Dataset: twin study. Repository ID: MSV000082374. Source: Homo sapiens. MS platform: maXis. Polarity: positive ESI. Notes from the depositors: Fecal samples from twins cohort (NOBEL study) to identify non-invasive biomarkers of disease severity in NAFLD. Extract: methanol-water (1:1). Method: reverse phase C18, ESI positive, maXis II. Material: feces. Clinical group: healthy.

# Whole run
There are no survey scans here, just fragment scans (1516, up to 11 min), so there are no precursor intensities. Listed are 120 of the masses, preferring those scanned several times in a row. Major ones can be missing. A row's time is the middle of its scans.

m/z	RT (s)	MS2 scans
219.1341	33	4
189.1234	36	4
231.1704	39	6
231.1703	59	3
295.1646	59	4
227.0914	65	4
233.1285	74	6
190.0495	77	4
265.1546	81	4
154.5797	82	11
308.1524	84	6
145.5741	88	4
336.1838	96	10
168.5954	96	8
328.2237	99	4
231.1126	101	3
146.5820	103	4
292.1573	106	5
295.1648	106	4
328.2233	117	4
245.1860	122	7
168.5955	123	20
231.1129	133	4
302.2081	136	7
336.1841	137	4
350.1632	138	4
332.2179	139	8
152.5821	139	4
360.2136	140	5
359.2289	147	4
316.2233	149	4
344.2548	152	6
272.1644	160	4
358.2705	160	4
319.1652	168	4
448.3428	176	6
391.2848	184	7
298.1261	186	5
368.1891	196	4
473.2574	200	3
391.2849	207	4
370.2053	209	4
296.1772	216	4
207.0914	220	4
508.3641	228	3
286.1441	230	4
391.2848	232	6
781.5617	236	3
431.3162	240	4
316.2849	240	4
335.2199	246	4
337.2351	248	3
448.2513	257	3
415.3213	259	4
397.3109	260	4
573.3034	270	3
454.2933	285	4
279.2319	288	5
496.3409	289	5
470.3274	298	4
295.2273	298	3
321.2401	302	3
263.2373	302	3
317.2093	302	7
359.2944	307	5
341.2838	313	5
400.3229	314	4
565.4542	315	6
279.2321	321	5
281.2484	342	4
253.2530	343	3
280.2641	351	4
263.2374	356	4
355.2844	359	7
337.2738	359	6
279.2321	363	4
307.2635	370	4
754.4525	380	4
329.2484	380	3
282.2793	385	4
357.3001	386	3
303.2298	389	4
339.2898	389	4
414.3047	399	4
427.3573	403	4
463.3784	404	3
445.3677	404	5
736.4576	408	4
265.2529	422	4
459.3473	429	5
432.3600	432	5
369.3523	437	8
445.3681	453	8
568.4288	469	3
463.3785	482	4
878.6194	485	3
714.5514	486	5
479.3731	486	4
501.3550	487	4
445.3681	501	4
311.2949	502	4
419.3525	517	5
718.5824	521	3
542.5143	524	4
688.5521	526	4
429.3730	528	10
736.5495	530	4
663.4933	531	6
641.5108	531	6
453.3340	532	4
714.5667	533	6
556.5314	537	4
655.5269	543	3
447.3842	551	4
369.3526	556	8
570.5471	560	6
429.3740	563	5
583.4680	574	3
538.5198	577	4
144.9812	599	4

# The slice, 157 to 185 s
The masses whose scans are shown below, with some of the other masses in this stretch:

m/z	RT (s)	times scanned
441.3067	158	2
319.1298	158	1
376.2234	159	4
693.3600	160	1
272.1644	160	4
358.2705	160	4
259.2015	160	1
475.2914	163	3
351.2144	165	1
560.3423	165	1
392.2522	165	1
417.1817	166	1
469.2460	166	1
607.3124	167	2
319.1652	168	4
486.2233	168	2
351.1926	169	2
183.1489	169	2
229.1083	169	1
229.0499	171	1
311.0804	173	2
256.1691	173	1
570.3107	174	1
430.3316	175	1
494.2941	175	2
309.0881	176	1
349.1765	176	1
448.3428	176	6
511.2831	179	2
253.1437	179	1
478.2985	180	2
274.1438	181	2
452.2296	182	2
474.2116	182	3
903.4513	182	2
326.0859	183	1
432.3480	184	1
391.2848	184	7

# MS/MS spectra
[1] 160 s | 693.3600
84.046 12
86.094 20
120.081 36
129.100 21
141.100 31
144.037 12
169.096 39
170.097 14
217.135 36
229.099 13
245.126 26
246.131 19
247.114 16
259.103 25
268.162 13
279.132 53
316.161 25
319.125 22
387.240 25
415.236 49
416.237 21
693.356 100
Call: C36H49N6O8+; most likely C36H48N6O8 as [M+H]+. No structure assigned.
Chance of each structure for C36H48N6O8 [M+H]+: CC(NC(=O)C1CCCN1C(=O)C(N)Cc1ccccc1)C(=O)NC(C(=O)N1CCCC1C(=O)NC(Cc1ccc(O)cc1)C(=O)O)C(C)C (in silico) (0.13); something else (0.87)
Assigned peaks: 120.081 C8H10N+; 169.096 C8H13N2O2+; 247.114 C7H15N6O4+; 259.103 C9H15N4O5+; 279.132 C12H17N5O3+•; 316.161 C12H22N5O5+; 415.236 C27H31N2O2+; 693.356 precursor

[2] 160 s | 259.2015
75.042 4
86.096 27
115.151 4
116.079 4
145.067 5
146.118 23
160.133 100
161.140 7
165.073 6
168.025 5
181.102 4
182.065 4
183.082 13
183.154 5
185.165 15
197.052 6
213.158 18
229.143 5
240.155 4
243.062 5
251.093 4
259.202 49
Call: C13H27N2O3+; most likely C13H26N2O3 as [M+H]+. No structure assigned. This scan alone may not settle the call.
Chance of each structure for C13H26N2O3 [M+H]+: Leu-leu-ome, COC(=O)C(CC(C)C)NC(=O)C(N)CC(C)C (0.12); CCC(C)C(NC(=O)C(N)CC(C)C)C(=O)OC (in silico) (0.08); something else (0.80)
Assigned peaks: 86.096 C5H12N+; 146.118 C7H16NO2+; 160.133 C8H18NO2+ (loss of C5H9NO); 185.165 C10H21N2O+ (loss of C3H6O2); 259.202 precursor

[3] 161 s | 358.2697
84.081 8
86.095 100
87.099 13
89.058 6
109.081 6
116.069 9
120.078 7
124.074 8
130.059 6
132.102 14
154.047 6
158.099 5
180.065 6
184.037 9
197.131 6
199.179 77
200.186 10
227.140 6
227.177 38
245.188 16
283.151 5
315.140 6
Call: Tentative composition C18H36N3O4+. This scan alone may not settle the call.

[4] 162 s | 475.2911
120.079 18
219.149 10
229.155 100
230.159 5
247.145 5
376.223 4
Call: Tentative composition C25H39N4O5+. This scan alone may not settle the call.

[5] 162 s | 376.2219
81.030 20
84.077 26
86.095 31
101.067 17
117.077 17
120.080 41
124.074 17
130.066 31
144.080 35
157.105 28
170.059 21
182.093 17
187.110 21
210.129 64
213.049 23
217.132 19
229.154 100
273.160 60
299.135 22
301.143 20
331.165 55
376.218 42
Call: Tentative composition C20H30N3O4+. This scan alone may not settle the call.
Chance of each structure for C20H29N3O4 [M+H]+: Phe-Pro-Ile, CCC(C)C(NC(=O)C1CCCN1C(=O)C(N)Cc1ccccc1)C(=O)O (0.14); CC(C)C(NC(=O)C1CCN(C(=O)C(N)Cc2ccccc2)CC1)C(=O)O (0.09); something else (0.77)
Assigned peaks: 86.095 C5H12N+; 120.080 C8H10N+; 130.066 C9H8N+; 144.080 C10H10N+; 170.059 C11H8NO+; 182.093 C10H14O3+•; 187.110 C13H15O+; 217.132 C13H17N2O+; 229.154 C11H21N2O3+; 273.160 C16H21N2O2+; 301.143 C18H21O4+ (loss of C2H9N3); 331.165 C18H23N2O4+ (loss of C2H7N); 376.218 precursor

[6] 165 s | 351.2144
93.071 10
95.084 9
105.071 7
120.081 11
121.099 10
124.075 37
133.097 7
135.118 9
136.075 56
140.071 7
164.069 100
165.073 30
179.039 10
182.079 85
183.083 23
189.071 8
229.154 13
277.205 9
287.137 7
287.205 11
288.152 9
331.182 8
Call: Fragments with one fitting formula: 140.071 C7H10NO2+, 136.075 C8H10NO+, 133.097 C5H13N2O2+. Commonly read as 136.075 (tyrosine immonium), though other structures fit. No formula scored well. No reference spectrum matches.

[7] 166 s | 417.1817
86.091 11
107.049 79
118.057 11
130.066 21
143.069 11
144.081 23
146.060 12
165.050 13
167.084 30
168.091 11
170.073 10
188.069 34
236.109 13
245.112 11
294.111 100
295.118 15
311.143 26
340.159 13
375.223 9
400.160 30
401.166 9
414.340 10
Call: C25H25N2O4+; most likely C25H24N2O4 as [M+H]+. No structure assigned. This scan alone may not settle the call.
Assigned peaks: 107.049 C7H7O+; 143.069 C7H11O3+; 144.081 C10H10N+; 146.060 C9H8NO+; 170.073 C12H10O+•; 188.069 C11H10NO2+; 294.111 C18H16NO3+; 311.143 C23H19O+

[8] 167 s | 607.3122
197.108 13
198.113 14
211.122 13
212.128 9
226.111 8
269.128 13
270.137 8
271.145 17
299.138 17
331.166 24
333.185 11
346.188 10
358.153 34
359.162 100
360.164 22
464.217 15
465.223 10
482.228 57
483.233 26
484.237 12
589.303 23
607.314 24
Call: Tentative composition C33H43N4O7+.
Assigned peaks: 197.108 C13H13N2+; 211.122 C14H15N2+; 212.128 C11H18NO3+; 269.128 C16H17N2O2+; 299.138 C17H19N2O3+; 331.166 C21H21N3O+•; 346.188 C19H26N2O4+•; 358.153 C22H20N3O2+; 464.217 C26H30N3O5+; 607.314 precursor

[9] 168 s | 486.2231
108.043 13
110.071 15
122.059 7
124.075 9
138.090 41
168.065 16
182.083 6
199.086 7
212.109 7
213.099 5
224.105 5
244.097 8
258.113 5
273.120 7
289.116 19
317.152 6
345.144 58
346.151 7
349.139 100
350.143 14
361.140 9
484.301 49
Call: Fragments with one fitting formula: 168.065 C8H10NO3+, 122.059 C7H8NO+, 110.071 C5H8N3+. Commonly read as 110.071 (histidine immonium), though other structures fit. No formula scored well. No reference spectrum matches.

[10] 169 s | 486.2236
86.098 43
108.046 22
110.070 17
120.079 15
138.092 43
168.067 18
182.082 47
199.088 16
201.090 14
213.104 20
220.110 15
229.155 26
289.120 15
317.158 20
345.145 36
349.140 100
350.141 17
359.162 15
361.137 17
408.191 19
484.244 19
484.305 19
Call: No formula scored well. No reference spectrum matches.

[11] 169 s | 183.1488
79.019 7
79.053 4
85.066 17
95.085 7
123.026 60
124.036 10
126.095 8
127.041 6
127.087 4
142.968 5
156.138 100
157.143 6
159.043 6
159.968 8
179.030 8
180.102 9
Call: C10H19N2O+; most likely C10H18N2O as [M+H]+. No structure assigned. This scan alone may not settle the call.
Assigned peaks: 79.053 C6H7+; 95.085 C7H11+ (loss of C3H8N2O); 127.087 C6H11N2O+ (loss of C4H8); 156.138 C9H18NO+ (loss of HCN)

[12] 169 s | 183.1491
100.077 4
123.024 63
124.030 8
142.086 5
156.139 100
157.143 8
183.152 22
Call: C10H19N2O+; most likely C10H18N2O as [M+H]+. No structure assigned. This scan alone may not settle the call.
Assigned peaks: 156.139 C9H18NO+ (loss of HCN)

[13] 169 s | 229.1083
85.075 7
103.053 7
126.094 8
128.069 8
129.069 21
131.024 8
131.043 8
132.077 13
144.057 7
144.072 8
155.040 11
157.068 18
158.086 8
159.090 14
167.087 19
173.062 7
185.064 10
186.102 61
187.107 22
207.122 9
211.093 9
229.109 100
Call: The ion is C12H13N4O+. This scan alone may not settle the call.

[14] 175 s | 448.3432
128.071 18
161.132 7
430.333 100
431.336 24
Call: The ion is C27H46NO4+.

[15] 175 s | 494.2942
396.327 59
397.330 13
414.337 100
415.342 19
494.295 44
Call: The ion is C27H44NO5S+.

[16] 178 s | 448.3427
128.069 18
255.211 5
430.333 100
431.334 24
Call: The ion is C27H46NO4+. This scan alone may not settle the call.

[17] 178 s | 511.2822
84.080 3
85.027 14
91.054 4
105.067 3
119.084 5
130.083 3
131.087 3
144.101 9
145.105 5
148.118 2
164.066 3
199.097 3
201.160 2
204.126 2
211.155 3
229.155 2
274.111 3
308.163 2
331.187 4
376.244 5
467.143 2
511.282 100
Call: Fragments with one fitting formula: 91.054 C7H7+, 84.080 C5H10N+. Commonly read as 91.054 (benzyl or tropylium), 84.080 (lysine or pipecolate immonium), though other structures fit. No formula scored well. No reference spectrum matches.

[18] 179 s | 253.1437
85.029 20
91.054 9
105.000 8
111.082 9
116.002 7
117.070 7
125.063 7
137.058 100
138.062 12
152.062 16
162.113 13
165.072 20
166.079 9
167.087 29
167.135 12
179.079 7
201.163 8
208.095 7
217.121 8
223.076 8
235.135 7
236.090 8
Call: Tentative composition C14H21O4+.
Chance of each structure for C14H20O4 [M+H]+: 5-hydroxy-1-(4-hydroxy-3-methoxyphenyl)heptan-3-one, CCC(O)CC(=O)CCc1ccc(O)c(OC)c1 (0.07); COc1cc(CCCCCCC(=O)O)ccc1O (in silico) (0.04); something else (0.89)
Assigned peaks: 85.029 C4H5O2+; 91.054 C7H7+; 117.070 C9H9+; 137.058 C8H9O2+; 152.062 C12H8+•; 217.121 C14H17O2+ (loss of 2 H2O)

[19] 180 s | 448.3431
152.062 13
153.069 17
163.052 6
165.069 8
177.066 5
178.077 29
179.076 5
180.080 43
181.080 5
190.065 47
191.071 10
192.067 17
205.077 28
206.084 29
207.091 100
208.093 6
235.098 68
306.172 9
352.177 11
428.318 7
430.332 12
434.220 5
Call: The ion is C27H46NO4+. This scan alone may not settle the call.

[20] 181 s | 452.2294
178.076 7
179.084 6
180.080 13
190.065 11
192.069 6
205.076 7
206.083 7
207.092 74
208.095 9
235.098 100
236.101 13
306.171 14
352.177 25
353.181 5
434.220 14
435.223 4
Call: Formula C24H29N5O4, ion [M+H]+. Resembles Valeryl-4-hydroxyvalsartan (CC(O)CCC(=O)N(Cc1ccc(-c2ccccc2-c2nn[nH]n2)cc1)C(C(=O)O)C(C)C) but not peak for peak; possibly an isomer.
Assigned peaks: 179.084 C14H11+; 180.080 C13H10N+; 190.065 C14H8N+; 207.092 C14H11N2+; 235.098 C14H11N4+; 306.171 C18H20N5+; 352.177 C21H24N2O3+•

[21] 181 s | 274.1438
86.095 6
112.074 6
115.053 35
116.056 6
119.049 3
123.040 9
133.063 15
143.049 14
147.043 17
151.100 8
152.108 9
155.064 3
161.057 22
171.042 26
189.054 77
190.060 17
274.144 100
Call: The ion is C16H20NO3+. This scan alone may not settle the call.
Assigned peaks: 112.074 C6H10NO+; 115.053 C9H7+; 119.049 C8H7O+; 143.049 C10H7O+; 147.043 C9H7O2+; 189.054 C11H9O3+ (loss of C5H11N); 274.144 precursor

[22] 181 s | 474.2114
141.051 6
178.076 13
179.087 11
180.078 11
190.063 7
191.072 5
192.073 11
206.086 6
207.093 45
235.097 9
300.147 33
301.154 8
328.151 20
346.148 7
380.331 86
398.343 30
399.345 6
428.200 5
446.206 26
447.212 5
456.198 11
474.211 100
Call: Appears at about the same time as scan 20, and the two masses fit one molecule, C24H29N5O4, as [M+H]+ there and [M+Na]+ here. So this ion is probably C24H29N5NaO4+.

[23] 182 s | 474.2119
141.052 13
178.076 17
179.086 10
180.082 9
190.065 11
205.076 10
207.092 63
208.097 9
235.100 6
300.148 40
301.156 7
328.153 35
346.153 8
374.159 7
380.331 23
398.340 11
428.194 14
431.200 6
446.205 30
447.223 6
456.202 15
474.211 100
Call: Elutes with scan 20, and the two masses fit one molecule, C24H29N5O4, as [M+H]+ there and [M+Na]+ here. [M+Na]+ of C24H29N5O4; best candidate, uncertain: Valeryl-4-hydroxyvalsartan, CC(O)CCC(=O)N(Cc1ccc(-c2ccccc2-c2nn[nH]n2)cc1)C(C(=O)O)C(C)C.
Chance of each structure for C24H29N5O4 [M+Na]+: Valeryl-4-hydroxyvalsartan, CC(O)CCC(=O)N(Cc1ccc(-c2ccccc2-c2nn[nH]n2)cc1)C(C(=O)O)C(C)C (0.69); something else (0.31)
Assigned peaks: 141.052 C5H10NaO3+; 178.076 C14H10+•; 190.065 C14H8N+; 207.092 C14H11N2+; 300.148 C20H18N3+; 301.156 C20H22NaO+; 346.153 C21H20N3O2+; 474.211 precursor

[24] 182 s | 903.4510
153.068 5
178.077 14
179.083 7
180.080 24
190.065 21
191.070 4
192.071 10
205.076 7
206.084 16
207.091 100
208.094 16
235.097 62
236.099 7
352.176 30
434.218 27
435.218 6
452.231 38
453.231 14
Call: Elutes with scan 20, and together they fit one molecule, C24H29N5O4, as [M+H]+ there and [2M+H]+ here. Tentatively Valeryl-4-hydroxyvalsartan, CC(O)CCC(=O)N(Cc1ccc(-c2ccccc2-c2nn[nH]n2)cc1)C(C(=O)O)C(C)C or a related isomer (C24H29N5O4, [2M+H]+). Another ion of the same compound would help confirm this.
Assigned peaks: 178.077 C14H10+•; 180.080 C13H10N+; 190.065 C14H8N+; 205.076 C14H9N2+; 206.084 C14H10N2+•; 207.091 C14H11N2+; 235.097 C14H11N4+; 352.176 C19H22N5O2+; 434.218 C24H28N5O3+

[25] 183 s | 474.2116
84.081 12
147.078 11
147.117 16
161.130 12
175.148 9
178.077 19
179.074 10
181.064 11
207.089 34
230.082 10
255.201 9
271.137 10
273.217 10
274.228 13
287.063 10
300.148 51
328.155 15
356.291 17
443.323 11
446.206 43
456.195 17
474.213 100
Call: Elutes with scan 20, and together they fit one molecule, C24H29N5O4, as [M+H]+ there and [M+Na]+ here. From this scan alone: Fragments with one fitting formula: 147.117 C11H15+, 84.081 C5H10N+. Commonly read as 84.081 (lysine or pipecolate immonium), though other structures fit. No formula scored well. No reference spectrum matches.

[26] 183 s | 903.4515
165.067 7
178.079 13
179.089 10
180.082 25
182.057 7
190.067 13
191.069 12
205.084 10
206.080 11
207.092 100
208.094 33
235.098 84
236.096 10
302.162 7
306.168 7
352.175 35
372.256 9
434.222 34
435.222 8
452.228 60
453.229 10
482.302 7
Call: Comes out with scan 20, and the two masses fit one molecule, C24H29N5O4, as [M+H]+ there and [2M+H]+ here. So this ion is probably C48H59N10O8+.
Assigned peaks: 191.069 C11H11O3+; 206.080 C11H12NO3+; 235.098 C14H11N4+; 372.256 C12H34N7O6+; 435.222 C21H31N4O6+

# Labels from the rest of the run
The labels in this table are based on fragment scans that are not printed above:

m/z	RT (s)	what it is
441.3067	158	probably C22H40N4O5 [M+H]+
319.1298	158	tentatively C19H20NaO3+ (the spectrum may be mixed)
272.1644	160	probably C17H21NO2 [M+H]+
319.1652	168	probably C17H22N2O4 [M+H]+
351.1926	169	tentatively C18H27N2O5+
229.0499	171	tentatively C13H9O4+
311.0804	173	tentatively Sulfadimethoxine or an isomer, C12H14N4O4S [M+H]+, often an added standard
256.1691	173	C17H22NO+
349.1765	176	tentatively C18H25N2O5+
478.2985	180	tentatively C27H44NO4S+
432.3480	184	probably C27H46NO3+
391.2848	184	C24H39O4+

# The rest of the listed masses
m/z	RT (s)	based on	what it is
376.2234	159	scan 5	tentatively C20H30N3O4+
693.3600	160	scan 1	probably C36H48N6O8 [M+H]+
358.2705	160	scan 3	tentatively C18H36N3O4+
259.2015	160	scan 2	probably C13H26N2O3 [M+H]+
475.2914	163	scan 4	tentatively C25H39N4O5+
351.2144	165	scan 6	unknown
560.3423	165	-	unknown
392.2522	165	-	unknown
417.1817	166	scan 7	probably C25H24N2O4 [M+H]+
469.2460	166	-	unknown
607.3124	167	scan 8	tentatively C33H43N4O7+
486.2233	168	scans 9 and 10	unknown
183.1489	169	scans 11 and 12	probably C10H18N2O [M+H]+
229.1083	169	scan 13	probably C12H13N4O+
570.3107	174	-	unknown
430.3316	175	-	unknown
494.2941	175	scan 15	probably C27H44NO5S+
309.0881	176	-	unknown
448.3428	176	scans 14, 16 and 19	probably C27H46NO4+
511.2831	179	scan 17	unknown
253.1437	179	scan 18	tentatively C14H21O4+
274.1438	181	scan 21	probably C16H20NO3+
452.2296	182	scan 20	tentatively Valeryl-4-hydroxyvalsartan or an isomer, C24H29N5O4 [M+H]+
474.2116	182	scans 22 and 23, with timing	probably [M+Na]+ of the molecule that gives 452.2296 (tentatively Valeryl-4-hydroxyvalsartan or an isomer)
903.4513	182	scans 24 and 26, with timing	probably [2M+H]+ of the molecule that gives 452.2296 (tentatively Valeryl-4-hydroxyvalsartan or an isomer)
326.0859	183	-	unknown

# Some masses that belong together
- At 182 s, 3 masses probably come from one molecule, tentatively Valeryl-4-hydroxyvalsartan or an isomer (C24H29N5O4): 452.2296 [M+H]+, 474.2116 [M+Na]+ and 903.4513 [2M+H]+.